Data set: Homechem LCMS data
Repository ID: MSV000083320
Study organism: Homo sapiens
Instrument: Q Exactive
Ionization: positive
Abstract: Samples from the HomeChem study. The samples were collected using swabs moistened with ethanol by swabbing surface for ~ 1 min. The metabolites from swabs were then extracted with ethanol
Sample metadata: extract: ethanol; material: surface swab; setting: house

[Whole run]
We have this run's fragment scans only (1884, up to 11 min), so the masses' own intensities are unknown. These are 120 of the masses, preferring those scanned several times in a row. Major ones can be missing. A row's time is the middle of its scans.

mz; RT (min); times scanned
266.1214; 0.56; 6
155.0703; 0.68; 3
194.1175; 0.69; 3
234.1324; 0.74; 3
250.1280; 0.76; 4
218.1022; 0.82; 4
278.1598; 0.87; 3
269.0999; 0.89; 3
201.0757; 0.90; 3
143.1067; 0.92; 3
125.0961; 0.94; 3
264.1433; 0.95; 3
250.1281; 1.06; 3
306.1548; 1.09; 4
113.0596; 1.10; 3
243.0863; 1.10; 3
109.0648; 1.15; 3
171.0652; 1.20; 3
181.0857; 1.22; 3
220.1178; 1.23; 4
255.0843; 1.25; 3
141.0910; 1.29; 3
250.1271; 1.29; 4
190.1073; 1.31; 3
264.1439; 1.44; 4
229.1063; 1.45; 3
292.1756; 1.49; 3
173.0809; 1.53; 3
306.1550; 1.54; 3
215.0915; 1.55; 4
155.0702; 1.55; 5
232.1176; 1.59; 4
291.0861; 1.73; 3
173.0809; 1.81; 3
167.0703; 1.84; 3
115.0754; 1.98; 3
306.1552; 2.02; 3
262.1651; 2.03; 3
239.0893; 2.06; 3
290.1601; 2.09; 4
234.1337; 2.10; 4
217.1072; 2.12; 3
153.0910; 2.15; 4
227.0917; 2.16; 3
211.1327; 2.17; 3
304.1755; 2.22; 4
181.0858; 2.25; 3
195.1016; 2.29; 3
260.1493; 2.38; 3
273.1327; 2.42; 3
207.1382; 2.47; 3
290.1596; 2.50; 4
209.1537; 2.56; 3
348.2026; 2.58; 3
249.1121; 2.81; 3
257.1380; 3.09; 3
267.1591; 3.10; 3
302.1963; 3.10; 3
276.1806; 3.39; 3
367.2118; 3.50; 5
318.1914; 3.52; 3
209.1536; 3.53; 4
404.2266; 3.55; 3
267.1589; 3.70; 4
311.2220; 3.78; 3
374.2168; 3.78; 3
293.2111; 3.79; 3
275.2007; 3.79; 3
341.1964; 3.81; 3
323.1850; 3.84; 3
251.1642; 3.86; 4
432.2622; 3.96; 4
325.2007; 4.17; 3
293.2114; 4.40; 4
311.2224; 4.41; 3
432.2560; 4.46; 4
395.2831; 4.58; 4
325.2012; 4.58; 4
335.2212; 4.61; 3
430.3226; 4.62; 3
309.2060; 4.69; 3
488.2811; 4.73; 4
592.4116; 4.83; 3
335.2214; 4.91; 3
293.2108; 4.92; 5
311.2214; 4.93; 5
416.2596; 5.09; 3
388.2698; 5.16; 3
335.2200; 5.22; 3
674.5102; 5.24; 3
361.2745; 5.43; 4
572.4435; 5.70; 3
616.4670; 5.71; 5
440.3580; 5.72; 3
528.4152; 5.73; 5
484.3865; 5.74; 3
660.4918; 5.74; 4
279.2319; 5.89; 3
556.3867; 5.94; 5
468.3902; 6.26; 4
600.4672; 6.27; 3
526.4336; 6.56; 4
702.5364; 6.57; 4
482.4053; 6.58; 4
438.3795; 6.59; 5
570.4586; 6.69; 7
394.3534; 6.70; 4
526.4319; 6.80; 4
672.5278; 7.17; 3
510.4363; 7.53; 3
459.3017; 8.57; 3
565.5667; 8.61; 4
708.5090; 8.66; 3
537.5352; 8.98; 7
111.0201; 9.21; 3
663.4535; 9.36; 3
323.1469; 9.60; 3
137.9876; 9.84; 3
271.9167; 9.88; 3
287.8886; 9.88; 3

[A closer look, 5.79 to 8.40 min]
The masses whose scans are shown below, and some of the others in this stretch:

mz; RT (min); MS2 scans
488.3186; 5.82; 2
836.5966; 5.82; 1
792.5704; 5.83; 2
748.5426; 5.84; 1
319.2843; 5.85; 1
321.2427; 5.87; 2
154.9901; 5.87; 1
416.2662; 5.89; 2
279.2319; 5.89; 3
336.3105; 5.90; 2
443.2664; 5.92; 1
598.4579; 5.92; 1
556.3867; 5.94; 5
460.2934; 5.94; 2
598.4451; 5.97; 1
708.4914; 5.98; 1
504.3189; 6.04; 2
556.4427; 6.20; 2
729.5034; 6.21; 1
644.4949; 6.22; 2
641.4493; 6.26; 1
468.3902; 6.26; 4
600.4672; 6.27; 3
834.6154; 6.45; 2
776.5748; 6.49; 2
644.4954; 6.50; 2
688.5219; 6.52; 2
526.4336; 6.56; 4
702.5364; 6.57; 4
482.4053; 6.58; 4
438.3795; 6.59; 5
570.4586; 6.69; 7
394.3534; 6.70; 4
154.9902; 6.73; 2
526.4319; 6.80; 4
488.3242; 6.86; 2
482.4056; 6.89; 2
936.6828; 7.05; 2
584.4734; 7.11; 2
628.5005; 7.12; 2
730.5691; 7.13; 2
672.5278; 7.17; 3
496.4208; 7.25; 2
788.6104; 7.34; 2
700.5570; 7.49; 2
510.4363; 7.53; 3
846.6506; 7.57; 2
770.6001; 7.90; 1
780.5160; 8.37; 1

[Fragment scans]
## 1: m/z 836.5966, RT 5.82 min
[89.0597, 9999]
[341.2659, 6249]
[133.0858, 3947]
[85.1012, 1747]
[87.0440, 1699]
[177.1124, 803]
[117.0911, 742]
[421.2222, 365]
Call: [M+NH4]+ of C40H82O16; a weak lead is CCCCCCCCCCOCCOCCOCCOCCOCCOCCOCCOCCOCCOCCOCCOCCOCCOCCOCCO or something close to it. Likely class: Organooxygen compounds. A better scan would help confirm this.
Peak formulas, by exact mass:
- m/z 177.1124 C8H17O4+
- m/z 133.0858 C6H13O3+
- m/z 117.0911 C6H13O2+
- m/z 89.0597 C4H9O2+
- m/z 87.0440 C4H7O2+
- m/z 85.1012 C6H13+
Structure candidates for C40H82O16 [M+NH4]+, most likely first:
- CCCCCCCCCCOCCOCCOCCOCCOCCOCCOCCOCCOCCOCCOCCOCCOCCOCCOCCO 35%
- other 65%

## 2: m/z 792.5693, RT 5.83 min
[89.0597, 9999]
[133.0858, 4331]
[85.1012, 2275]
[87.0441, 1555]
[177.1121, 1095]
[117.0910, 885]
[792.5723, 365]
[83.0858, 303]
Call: [M+NH4]+ of C38H78O15; a weak lead is CCCCCCCCCCOCCOCCOCCOCCOCCOCCOCCOCCOCCOCCOCCOCCOCCOCCO or something close to it. Likely class: Organooxygen compounds.
Peak formulas, by exact mass:
- m/z 792.5723 precursor
- m/z 177.1121 C8H17O4+
- m/z 133.0858 C6H13O3+
- m/z 117.0910 C6H13O2+
- m/z 89.0597 C4H9O2+
- m/z 87.0441 C4H7O2+
- m/z 85.1012 C6H13+

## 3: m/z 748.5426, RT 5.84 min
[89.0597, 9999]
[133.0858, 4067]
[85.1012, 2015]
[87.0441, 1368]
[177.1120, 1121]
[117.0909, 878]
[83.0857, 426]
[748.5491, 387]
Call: [M+NH4]+ of C36H74O14; a weak lead is CCCCCCCCCCOCCOCCOCCOCCOCCOCCOCCOCCOCCOCCOCCOCCOCCO or something close to it.
Peak formulas, by exact mass:
- m/z 748.5491 precursor
- m/z 177.1120 C8H17O4+
- m/z 133.0858 C6H13O3+
- m/z 117.0909 C6H13O2+
- m/z 89.0597 C4H9O2+
- m/z 87.0441 C4H7O2+
- m/z 85.1012 C6H13+
- m/z 83.0857 C6H11+

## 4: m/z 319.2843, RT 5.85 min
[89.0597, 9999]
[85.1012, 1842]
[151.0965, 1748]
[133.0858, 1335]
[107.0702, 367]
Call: Putatively Triethylene Glycol Monododecyl Ether (C18H38O4, [M+H]+): CCCCCCCCCCCCOCCOCCOCCO Chain, branch and double-bond positions are not determined.
Peak formulas, by exact mass:
- m/z 151.0965 C6H15O4+
- m/z 107.0702 C4H11O3+
- m/z 85.1012 C6H13+

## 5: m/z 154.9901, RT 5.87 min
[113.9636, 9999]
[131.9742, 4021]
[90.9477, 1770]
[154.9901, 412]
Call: Likely inorganic or metal-containing ion.

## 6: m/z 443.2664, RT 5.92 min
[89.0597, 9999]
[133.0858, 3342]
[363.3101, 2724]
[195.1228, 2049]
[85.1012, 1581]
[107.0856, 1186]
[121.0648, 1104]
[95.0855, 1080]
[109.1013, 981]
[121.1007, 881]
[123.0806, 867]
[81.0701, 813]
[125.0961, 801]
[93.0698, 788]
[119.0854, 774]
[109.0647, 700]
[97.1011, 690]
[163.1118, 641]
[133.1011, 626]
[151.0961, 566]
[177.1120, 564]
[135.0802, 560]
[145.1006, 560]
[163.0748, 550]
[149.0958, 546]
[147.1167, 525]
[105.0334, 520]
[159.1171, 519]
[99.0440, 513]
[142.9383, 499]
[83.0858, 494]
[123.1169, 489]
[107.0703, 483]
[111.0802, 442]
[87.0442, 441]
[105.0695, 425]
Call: Ion formula probably C20H43O8S+.
Peak formulas, by exact mass:
- m/z 363.3101 C20H43O5+ (loss of SO3)
- m/z 195.1228 C8H19O5+
- m/z 177.1120 C8H17O4+
- m/z 163.1118 C11H15O+
- m/z 163.0748 C10H11O2+
- m/z 159.1171 C12H15+
- m/z 151.0961 C6H15O4+
- m/z 149.0958 C10H13O+
- m/z 147.1167 C11H15+
- m/z 145.1006 C11H13+
- m/z 135.0802 C9H11O+
- m/z 133.1011 C10H13+
- m/z 133.0858 C6H13O3+
- m/z 125.0961 C8H13O+
- m/z 123.1169 C9H15+
- m/z 121.0648 C8H9O+
- m/z 119.0854 C9H11+
- m/z 111.0802 C7H11O+
- m/z 109.1013 C8H13+
- m/z 109.0647 C7H9O+
- m/z 107.0856 C8H11+
- m/z 107.0703 C4H11O3+
- m/z 105.0695 C8H9+
- m/z 105.0334 C7H5O+
- m/z 99.0440 C5H7O2+
- m/z 97.1011 C7H13+
- m/z 95.0855 C7H11+
- m/z 93.0698 C7H9+
- m/z 89.0597 C4H9O2+
- m/z 87.0442 C4H7O2+
- m/z 85.1012 C6H13+
- m/z 83.0858 C6H11+
- m/z 81.0701 C6H9+
Structure candidates for C20H42O8S [M+H]+, most likely first:
- CCCCCCCCCCCCOCCOCCOCCOCCOS(=O)(=O)O 38%
- other 62%

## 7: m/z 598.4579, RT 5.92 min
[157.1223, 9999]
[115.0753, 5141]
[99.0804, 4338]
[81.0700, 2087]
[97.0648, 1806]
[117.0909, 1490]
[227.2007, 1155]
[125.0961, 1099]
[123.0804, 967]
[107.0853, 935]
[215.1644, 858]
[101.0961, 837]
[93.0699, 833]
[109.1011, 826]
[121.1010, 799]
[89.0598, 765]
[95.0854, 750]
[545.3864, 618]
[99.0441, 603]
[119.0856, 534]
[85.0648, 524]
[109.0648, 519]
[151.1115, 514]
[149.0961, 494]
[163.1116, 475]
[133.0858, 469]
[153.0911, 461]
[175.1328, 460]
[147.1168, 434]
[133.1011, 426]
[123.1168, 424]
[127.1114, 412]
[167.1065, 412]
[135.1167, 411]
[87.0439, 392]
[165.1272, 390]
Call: Fragments with one fitting formula: 157.1223 C9H17O2+, 151.1115 C10H15O+, 125.0961 C8H13O+, 119.0856 C9H11+, 117.0909 C6H13O2+, 115.0753 C6H11O2+, 109.1011 C8H13+, 109.0648 C7H9O+, 107.0853 C8H11+, 101.0961 C6H13O+, 99.0804 C6H11O+, 99.0441 C5H7O2+, 97.0648 C6H9O+, 95.0854 C7H11+, 93.0699 C7H9+, 89.0598 C4H9O2+, 85.0648 C5H9O+, 81.0700 C6H9+. Candidate ion formulas, none certain: C36H60N3O4+, score 0.41.

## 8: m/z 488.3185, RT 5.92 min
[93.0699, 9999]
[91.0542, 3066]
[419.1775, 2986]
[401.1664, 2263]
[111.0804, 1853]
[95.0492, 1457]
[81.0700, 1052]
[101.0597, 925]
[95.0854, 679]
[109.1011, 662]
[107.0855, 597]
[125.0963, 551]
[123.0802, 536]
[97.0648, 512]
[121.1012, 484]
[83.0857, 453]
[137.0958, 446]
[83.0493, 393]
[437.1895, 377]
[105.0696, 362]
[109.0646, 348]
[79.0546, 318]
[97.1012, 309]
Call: Fragments with one fitting formula: 125.0963 C8H13O+, 111.0804 C7H11O+, 109.1011 C8H13+, 107.0855 C8H11+, 101.0597 C5H9O2+, 97.0648 C6H9O+, 95.0854 C7H11+, 95.0492 C6H7O+, 93.0699 C7H9+, 91.0542 C7H7+, 81.0700 C6H9+. Possible markers: 91.0542 (benzyl or tropylium).

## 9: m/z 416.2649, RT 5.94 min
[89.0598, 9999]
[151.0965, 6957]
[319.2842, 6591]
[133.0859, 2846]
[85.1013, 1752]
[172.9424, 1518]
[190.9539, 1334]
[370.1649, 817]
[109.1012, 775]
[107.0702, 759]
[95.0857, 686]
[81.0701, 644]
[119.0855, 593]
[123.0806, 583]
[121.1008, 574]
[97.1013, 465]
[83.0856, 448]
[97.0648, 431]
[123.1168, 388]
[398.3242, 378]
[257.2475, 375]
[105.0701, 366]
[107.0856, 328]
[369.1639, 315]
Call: Fragments with one fitting formula: 151.0965 C6H15O4+, 133.0859 C6H13O3+, 119.0855 C9H11+, 109.1012 C8H13+, 107.0702 C4H11O3+, 95.0857 C7H11+, 89.0598 C4H9O2+, 85.1013 C6H13+, 81.0701 C6H9+. Possible markers: 133.0859 (polyethylene glycol unit), 89.0598 (polyethylene glycol unit).

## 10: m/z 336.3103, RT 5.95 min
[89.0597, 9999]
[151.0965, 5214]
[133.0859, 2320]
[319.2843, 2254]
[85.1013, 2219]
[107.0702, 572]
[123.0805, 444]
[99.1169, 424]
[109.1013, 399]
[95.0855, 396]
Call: Comes out with scan 4, and together they fit one molecule, C18H38O4, as [M+H]+ there and [M+NH4]+ here. [M+NH4]+ of C18H38O4; probably Triethylene Glycol Monododecyl Ether, CCCCCCCCCCCCOCCOCCOCCO or a near isomer. Likely class: Organooxygen compounds.
Peak formulas, by exact mass:
- m/z 319.2843 C18H39O4+ (loss of NH3)
- m/z 151.0965 C6H15O4+
- m/z 107.0702 C4H11O3+
- m/z 99.1169 C7H15+
- m/z 85.1013 C6H13+

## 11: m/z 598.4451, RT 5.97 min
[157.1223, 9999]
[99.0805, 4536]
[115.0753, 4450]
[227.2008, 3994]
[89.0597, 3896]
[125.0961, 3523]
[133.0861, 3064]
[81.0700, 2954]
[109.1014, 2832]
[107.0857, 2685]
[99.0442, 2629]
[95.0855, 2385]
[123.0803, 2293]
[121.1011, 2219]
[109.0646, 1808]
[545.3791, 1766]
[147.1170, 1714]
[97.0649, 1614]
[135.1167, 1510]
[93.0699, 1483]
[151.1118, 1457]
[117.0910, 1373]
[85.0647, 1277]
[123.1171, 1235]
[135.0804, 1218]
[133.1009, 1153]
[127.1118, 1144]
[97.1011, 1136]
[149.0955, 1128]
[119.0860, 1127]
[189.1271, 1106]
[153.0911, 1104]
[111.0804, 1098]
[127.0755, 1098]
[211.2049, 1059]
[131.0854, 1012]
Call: Fragments with one fitting formula: 157.1223 C9H17O2+, 153.0911 C9H13O2+, 151.1118 C10H15O+, 147.1170 C11H15+, 135.1167 C10H15+, 135.0804 C9H11O+, 133.1009 C10H13+, 133.0861 C6H13O3+, 131.0854 C10H11+, 127.1118 C8H15O+, 127.0755 C7H11O2+, 125.0961 C8H13O+, 123.1171 C9H15+, 119.0860 C9H11+, 117.0910 C6H13O2+, 115.0753 C6H11O2+, 111.0804 C7H11O+, 109.1014 C8H13+, 109.0646 C7H9O+, 107.0857 C8H11+, 99.0805 C6H11O+, 99.0442 C5H7O2+, 97.1011 C7H13+, 97.0649 C6H9O+, 95.0855 C7H11+, 93.0699 C7H9+, 89.0597 C4H9O2+, 85.0647 C5H9O+, 81.0700 C6H9+. Possible markers: 133.0861 (polyethylene glycol unit), 89.0597 (polyethylene glycol unit).

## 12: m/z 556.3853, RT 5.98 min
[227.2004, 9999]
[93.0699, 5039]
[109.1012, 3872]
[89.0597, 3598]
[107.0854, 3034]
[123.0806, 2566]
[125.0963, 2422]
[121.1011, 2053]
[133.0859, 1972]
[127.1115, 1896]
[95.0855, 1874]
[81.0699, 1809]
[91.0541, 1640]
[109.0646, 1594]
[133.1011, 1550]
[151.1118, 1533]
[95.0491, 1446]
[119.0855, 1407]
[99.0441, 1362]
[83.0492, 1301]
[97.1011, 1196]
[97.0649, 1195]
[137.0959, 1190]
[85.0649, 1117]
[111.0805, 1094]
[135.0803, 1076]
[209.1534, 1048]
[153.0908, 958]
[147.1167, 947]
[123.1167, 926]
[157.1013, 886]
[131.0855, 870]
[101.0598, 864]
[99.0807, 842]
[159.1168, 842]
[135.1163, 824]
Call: Likely formula C30H50O8 ([M+NH4]+, ion C30H54NO8+). Another ion of the same compound would help confirm this.
Peak formulas, by exact mass:
- m/z 227.2004 C14H27O2+
- m/z 209.1534 C13H21O2+
- m/z 159.1168 C12H15+
- m/z 157.1013 C12H13+
- m/z 153.0908 C9H13O2+
- m/z 151.1118 C10H15O+
- m/z 147.1167 C11H15+
- m/z 137.0959 C9H13O+
- m/z 135.1163 C10H15+
- m/z 135.0803 C9H11O+
- m/z 133.1011 C10H13+
- m/z 131.0855 C10H11+
- m/z 127.1115 C8H15O+
- m/z 125.0963 C8H13O+
- m/z 123.1167 C9H15+
- m/z 119.0855 C9H11+
- m/z 111.0805 C7H11O+
- m/z 109.1012 C8H13+
- m/z 109.0646 C7H9O+
- m/z 107.0854 C8H11+
- m/z 101.0598 C5H9O2+
- m/z 99.0807 C6H11O+
- m/z 99.0441 C5H7O2+
- m/z 97.1011 C7H13+
- m/z 97.0649 C6H9O+
- m/z 95.0855 C7H11+
- m/z 95.0491 C6H7O+
- m/z 93.0699 C7H9+
- m/z 91.0541 C7H7+
- m/z 85.0649 C5H9O+
- m/z 83.0492 C5H7O+
- m/z 81.0699 C6H9+

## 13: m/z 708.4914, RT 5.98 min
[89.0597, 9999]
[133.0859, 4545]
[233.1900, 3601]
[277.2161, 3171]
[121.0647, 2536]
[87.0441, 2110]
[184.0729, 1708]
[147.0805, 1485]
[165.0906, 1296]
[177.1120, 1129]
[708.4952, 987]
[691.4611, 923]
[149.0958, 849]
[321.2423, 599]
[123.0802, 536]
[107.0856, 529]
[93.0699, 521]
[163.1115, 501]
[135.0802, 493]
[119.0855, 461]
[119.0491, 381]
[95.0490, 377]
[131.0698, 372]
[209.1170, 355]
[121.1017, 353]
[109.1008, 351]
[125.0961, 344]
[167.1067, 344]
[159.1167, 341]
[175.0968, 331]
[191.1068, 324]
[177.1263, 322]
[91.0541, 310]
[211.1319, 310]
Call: [M+NH4]+ of C36H66O12; best candidate, uncertain: Octoxynol-11, CC(C)(C)CC(C)(C)c1ccc(OCCOCCOCCOCCOCCOCCOCCOCCOCCOCCOCCO)cc1.
Peak formulas, by exact mass:
- m/z 708.4952 precursor
- m/z 691.4611 C36H67O12+ (loss of NH3)
- m/z 321.2423 C20H33O3+
- m/z 277.2161 C18H29O2+
- m/z 233.1900 C16H25O+
- m/z 177.1120 C8H17O4+
- m/z 165.0906 C10H13O2+
- m/z 163.1115 C11H15O+
- m/z 149.0958 C10H13O+
- m/z 147.0805 C10H11O+
- m/z 135.0802 C9H11O+
- m/z 133.0859 C6H13O3+
- m/z 121.0647 C8H9O+
- m/z 119.0855 C9H11+
- m/z 107.0856 C8H11+
- m/z 93.0699 C7H9+
- m/z 89.0597 C4H9O2+
- m/z 87.0441 C4H7O2+
Structure candidates for C36H66O12 [M+NH4]+, most likely first:
- Octoxynol-11, CC(C)(C)CC(C)(C)c1ccc(OCCOCCOCCOCCOCCOCCOCCOCCOCCOCCOCCO)cc1 56%
- CCCCCCCCc1ccc(OCCOCCOCCOCCOCCOCCOCCOCCOCCOCCOCCO)cc1 8%
- other 36%

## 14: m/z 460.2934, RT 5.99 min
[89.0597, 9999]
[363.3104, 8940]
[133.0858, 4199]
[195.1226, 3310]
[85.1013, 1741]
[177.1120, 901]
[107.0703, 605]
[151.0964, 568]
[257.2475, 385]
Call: [M+NH4]+ of C20H42O8S; probably CCCCCCCCCCCCOCCOCCOCCOCCOS(=O)(=O)O or a near isomer. Likely class: Organic sulfuric acids and derivatives.
Peak formulas, by exact mass:
- m/z 363.3104 C20H43O5+ (loss of H3NO3S)
- m/z 195.1226 C8H19O5+
- m/z 177.1120 C8H17O4+
- m/z 151.0964 C6H15O4+
- m/z 133.0858 C6H13O3+
- m/z 107.0703 C4H11O3+
- m/z 89.0597 C4H9O2+
- m/z 85.1013 C6H13+

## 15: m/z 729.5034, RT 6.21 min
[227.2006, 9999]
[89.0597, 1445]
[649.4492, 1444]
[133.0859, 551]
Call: [M+H]+ of C36H72O14; probably CCCCCCCCCCCC(=O)OCCOCCOCCOCCOCCOCCOCCOCCOCCOCCOCCOCCO or a near isomer. Likely class: Fatty Acyls.
Peak formulas, by exact mass:
- m/z 227.2006 C14H27O2+
- m/z 133.0859 C6H13O3+
- m/z 89.0597 C4H9O2+

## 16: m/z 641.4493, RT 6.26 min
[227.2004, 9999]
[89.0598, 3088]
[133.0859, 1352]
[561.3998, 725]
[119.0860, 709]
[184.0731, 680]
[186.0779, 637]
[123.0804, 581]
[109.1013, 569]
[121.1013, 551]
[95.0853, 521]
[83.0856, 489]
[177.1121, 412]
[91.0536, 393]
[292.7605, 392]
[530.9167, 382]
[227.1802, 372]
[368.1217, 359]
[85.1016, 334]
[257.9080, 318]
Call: Fragments with one fitting formula: 133.0859 C6H13O3+, 119.0860 C9H11+, 109.1013 C8H13+, 95.0853 C7H11+, 89.0598 C4H9O2+. Possible markers: 89.0598 (polyethylene glycol unit). Candidate ion formulas, none certain: C32H65O12+, score 0.22.

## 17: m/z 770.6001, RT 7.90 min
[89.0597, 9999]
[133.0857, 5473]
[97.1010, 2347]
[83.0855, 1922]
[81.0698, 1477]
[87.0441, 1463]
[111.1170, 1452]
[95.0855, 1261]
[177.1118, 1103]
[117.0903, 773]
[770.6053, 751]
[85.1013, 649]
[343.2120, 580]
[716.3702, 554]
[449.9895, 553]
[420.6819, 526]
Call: Likely formula C40H80O12 ([M+NH4]+, ion C40H84NO12+). A better scan would help confirm this.
Peak formulas, by exact mass:
- m/z 770.6053 precursor
- m/z 343.2120 C18H31O6+
- m/z 177.1118 C8H17O4+
- m/z 133.0857 C6H13O3+
- m/z 117.0903 C6H13O2+
- m/z 111.1170 C8H15+
- m/z 97.1010 C7H13+
- m/z 95.0855 C7H11+
- m/z 89.0597 C4H9O2+
- m/z 87.0441 C4H7O2+
- m/z 85.1013 C6H13+
- m/z 83.0855 C6H11+
- m/z 81.0698 C6H9+
Structure candidates for C40H80O12 [M+NH4]+, most likely first:
- CCCCCCCCC=CCCCCCCCCOCCOCCOCCOCCOCCOCCOCCOCCOCCOCCOCCO (in silico) 15%
- other 85%

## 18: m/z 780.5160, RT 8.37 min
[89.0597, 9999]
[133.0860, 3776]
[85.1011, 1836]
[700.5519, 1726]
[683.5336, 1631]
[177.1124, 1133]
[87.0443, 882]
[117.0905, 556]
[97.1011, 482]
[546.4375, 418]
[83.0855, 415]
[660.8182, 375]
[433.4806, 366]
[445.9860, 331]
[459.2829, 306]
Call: Likely formula C36H74O14S ([M+NH4]+, ion C36H78NO14S+).
Peak formulas, by exact mass:
- m/z 177.1124 C8H17O4+
- m/z 133.0860 C6H13O3+
- m/z 117.0905 C6H13O2+
- m/z 97.1011 C7H13+
- m/z 89.0597 C4H9O2+
- m/z 87.0443 C4H7O2+
- m/z 85.1011 C6H13+
- m/z 83.0855 C6H11+
Structure candidates for C36H74O14S [M+NH4]+, most likely first:
- CCCCCCCCCCCCCCCCOCCOCCOCCOCCOCCOCCOCCOCCOCCOCCOS(=O)(=O)O 49%
- other 51%

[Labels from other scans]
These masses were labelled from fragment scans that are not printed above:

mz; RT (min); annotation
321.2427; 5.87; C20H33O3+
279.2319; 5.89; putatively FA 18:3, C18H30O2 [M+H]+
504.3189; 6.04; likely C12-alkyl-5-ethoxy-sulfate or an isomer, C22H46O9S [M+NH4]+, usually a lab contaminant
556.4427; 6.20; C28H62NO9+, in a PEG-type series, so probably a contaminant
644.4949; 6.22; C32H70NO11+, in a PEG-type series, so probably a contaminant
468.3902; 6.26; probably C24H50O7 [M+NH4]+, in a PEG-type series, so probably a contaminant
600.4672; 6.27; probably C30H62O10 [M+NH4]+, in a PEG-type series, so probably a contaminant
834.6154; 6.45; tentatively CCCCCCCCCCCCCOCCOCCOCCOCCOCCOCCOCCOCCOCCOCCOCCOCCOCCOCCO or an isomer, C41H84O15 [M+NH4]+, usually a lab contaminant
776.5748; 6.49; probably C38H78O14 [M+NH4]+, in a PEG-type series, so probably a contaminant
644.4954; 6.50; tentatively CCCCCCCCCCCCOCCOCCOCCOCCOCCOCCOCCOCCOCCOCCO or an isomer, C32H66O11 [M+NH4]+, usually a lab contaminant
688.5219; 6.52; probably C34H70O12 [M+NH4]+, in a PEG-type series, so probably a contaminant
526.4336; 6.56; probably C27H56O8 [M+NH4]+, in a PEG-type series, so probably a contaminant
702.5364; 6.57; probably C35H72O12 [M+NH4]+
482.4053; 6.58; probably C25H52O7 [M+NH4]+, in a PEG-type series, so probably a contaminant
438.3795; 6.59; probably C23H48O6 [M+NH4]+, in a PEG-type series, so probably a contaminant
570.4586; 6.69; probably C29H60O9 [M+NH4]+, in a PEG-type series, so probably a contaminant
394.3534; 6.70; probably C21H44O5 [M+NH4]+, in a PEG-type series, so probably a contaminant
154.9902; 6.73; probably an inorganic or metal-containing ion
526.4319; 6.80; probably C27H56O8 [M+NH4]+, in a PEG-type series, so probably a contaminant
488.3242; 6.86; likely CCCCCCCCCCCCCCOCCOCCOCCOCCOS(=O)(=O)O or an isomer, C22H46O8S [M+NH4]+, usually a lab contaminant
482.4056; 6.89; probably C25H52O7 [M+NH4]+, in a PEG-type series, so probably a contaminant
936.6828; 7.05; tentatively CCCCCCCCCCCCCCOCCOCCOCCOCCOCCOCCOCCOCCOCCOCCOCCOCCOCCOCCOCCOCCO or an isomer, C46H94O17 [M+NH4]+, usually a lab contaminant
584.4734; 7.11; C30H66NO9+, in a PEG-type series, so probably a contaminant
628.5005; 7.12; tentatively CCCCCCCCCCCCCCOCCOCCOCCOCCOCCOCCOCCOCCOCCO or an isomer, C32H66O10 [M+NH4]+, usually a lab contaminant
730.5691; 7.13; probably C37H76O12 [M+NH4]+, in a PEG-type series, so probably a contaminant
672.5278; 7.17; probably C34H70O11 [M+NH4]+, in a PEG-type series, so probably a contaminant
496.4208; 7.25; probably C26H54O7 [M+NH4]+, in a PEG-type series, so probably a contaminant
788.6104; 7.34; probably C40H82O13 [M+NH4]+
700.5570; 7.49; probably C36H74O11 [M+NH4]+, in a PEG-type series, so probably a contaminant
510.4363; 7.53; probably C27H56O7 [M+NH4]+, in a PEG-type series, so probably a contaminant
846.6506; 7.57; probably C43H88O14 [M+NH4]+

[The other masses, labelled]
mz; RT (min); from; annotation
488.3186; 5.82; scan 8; unknown
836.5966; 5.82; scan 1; tentatively CCCCCCCCCCOCCOCCOCCOCCOCCOCCOCCOCCOCCOCCOCCOCCOCCOCCOCCO or an isomer, C40H82O16 [M+NH4]+, usually a lab contaminant
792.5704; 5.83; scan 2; tentatively CCCCCCCCCCOCCOCCOCCOCCOCCOCCOCCOCCOCCOCCOCCOCCOCCOCCO or an isomer, C38H78O15 [M+NH4]+, usually a lab contaminant
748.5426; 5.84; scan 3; tentatively CCCCCCCCCCOCCOCCOCCOCCOCCOCCOCCOCCOCCOCCOCCOCCOCCO or an isomer, C36H74O14 [M+NH4]+, usually a lab contaminant
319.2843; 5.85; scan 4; putatively Triethylene Glycol Monododecyl Ether or an isomer, C18H38O4 [M+H]+, usually a lab contaminant
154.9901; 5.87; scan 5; probably an inorganic or metal-containing ion
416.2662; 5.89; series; likely an ethoxylated polymer, in a series 44.026 Da apart in neutral mass
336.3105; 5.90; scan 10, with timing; probably [M+NH4]+ of the molecule that gives 319.2843 (putatively Triethylene Glycol Monododecyl Ether or an isomer), usually a lab contaminant
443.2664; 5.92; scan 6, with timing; probably [M+H]+ of the molecule that gives 460.2934 (likely CCCCCCCCCCCCOCCOCCOCCOCCOS(=O)(=O)O or an isomer), usually a lab contaminant
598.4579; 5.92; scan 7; unknown
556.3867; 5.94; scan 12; probably C30H50O8 [M+NH4]+
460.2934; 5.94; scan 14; likely CCCCCCCCCCCCOCCOCCOCCOCCOS(=O)(=O)O or an isomer, C20H42O8S [M+NH4]+, usually a lab contaminant
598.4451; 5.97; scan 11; unknown
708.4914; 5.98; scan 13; tentatively Octoxynol-11, C36H66O12 [M+NH4]+, usually a lab contaminant
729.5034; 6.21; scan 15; likely CCCCCCCCCCCC(=O)OCCOCCOCCOCCOCCOCCOCCOCCOCCOCCOCCOCCO or an isomer, C36H72O14 [M+H]+, usually a lab contaminant
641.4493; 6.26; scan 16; unknown
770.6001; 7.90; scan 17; probably C40H80O12 [M+NH4]+
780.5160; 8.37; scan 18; probably C36H74O14S [M+NH4]+

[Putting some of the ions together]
- At 5.85 min, 2 masses probably come from one molecule, putatively Triethylene Glycol Monododecyl Ether or an isomer (C18H38O4), usually a lab contaminant: 319.2843 [M+H]+ and 336.3105 [M+NH4]+.
- At 5.94 min, 2 masses probably come from one molecule, likely CCCCCCCCCCCCOCCOCCOCCOCCOS(=O)(=O)O or an isomer (C20H42O8S), usually a lab contaminant: 460.2934 [M+NH4]+ and 443.2664 [M+H]+.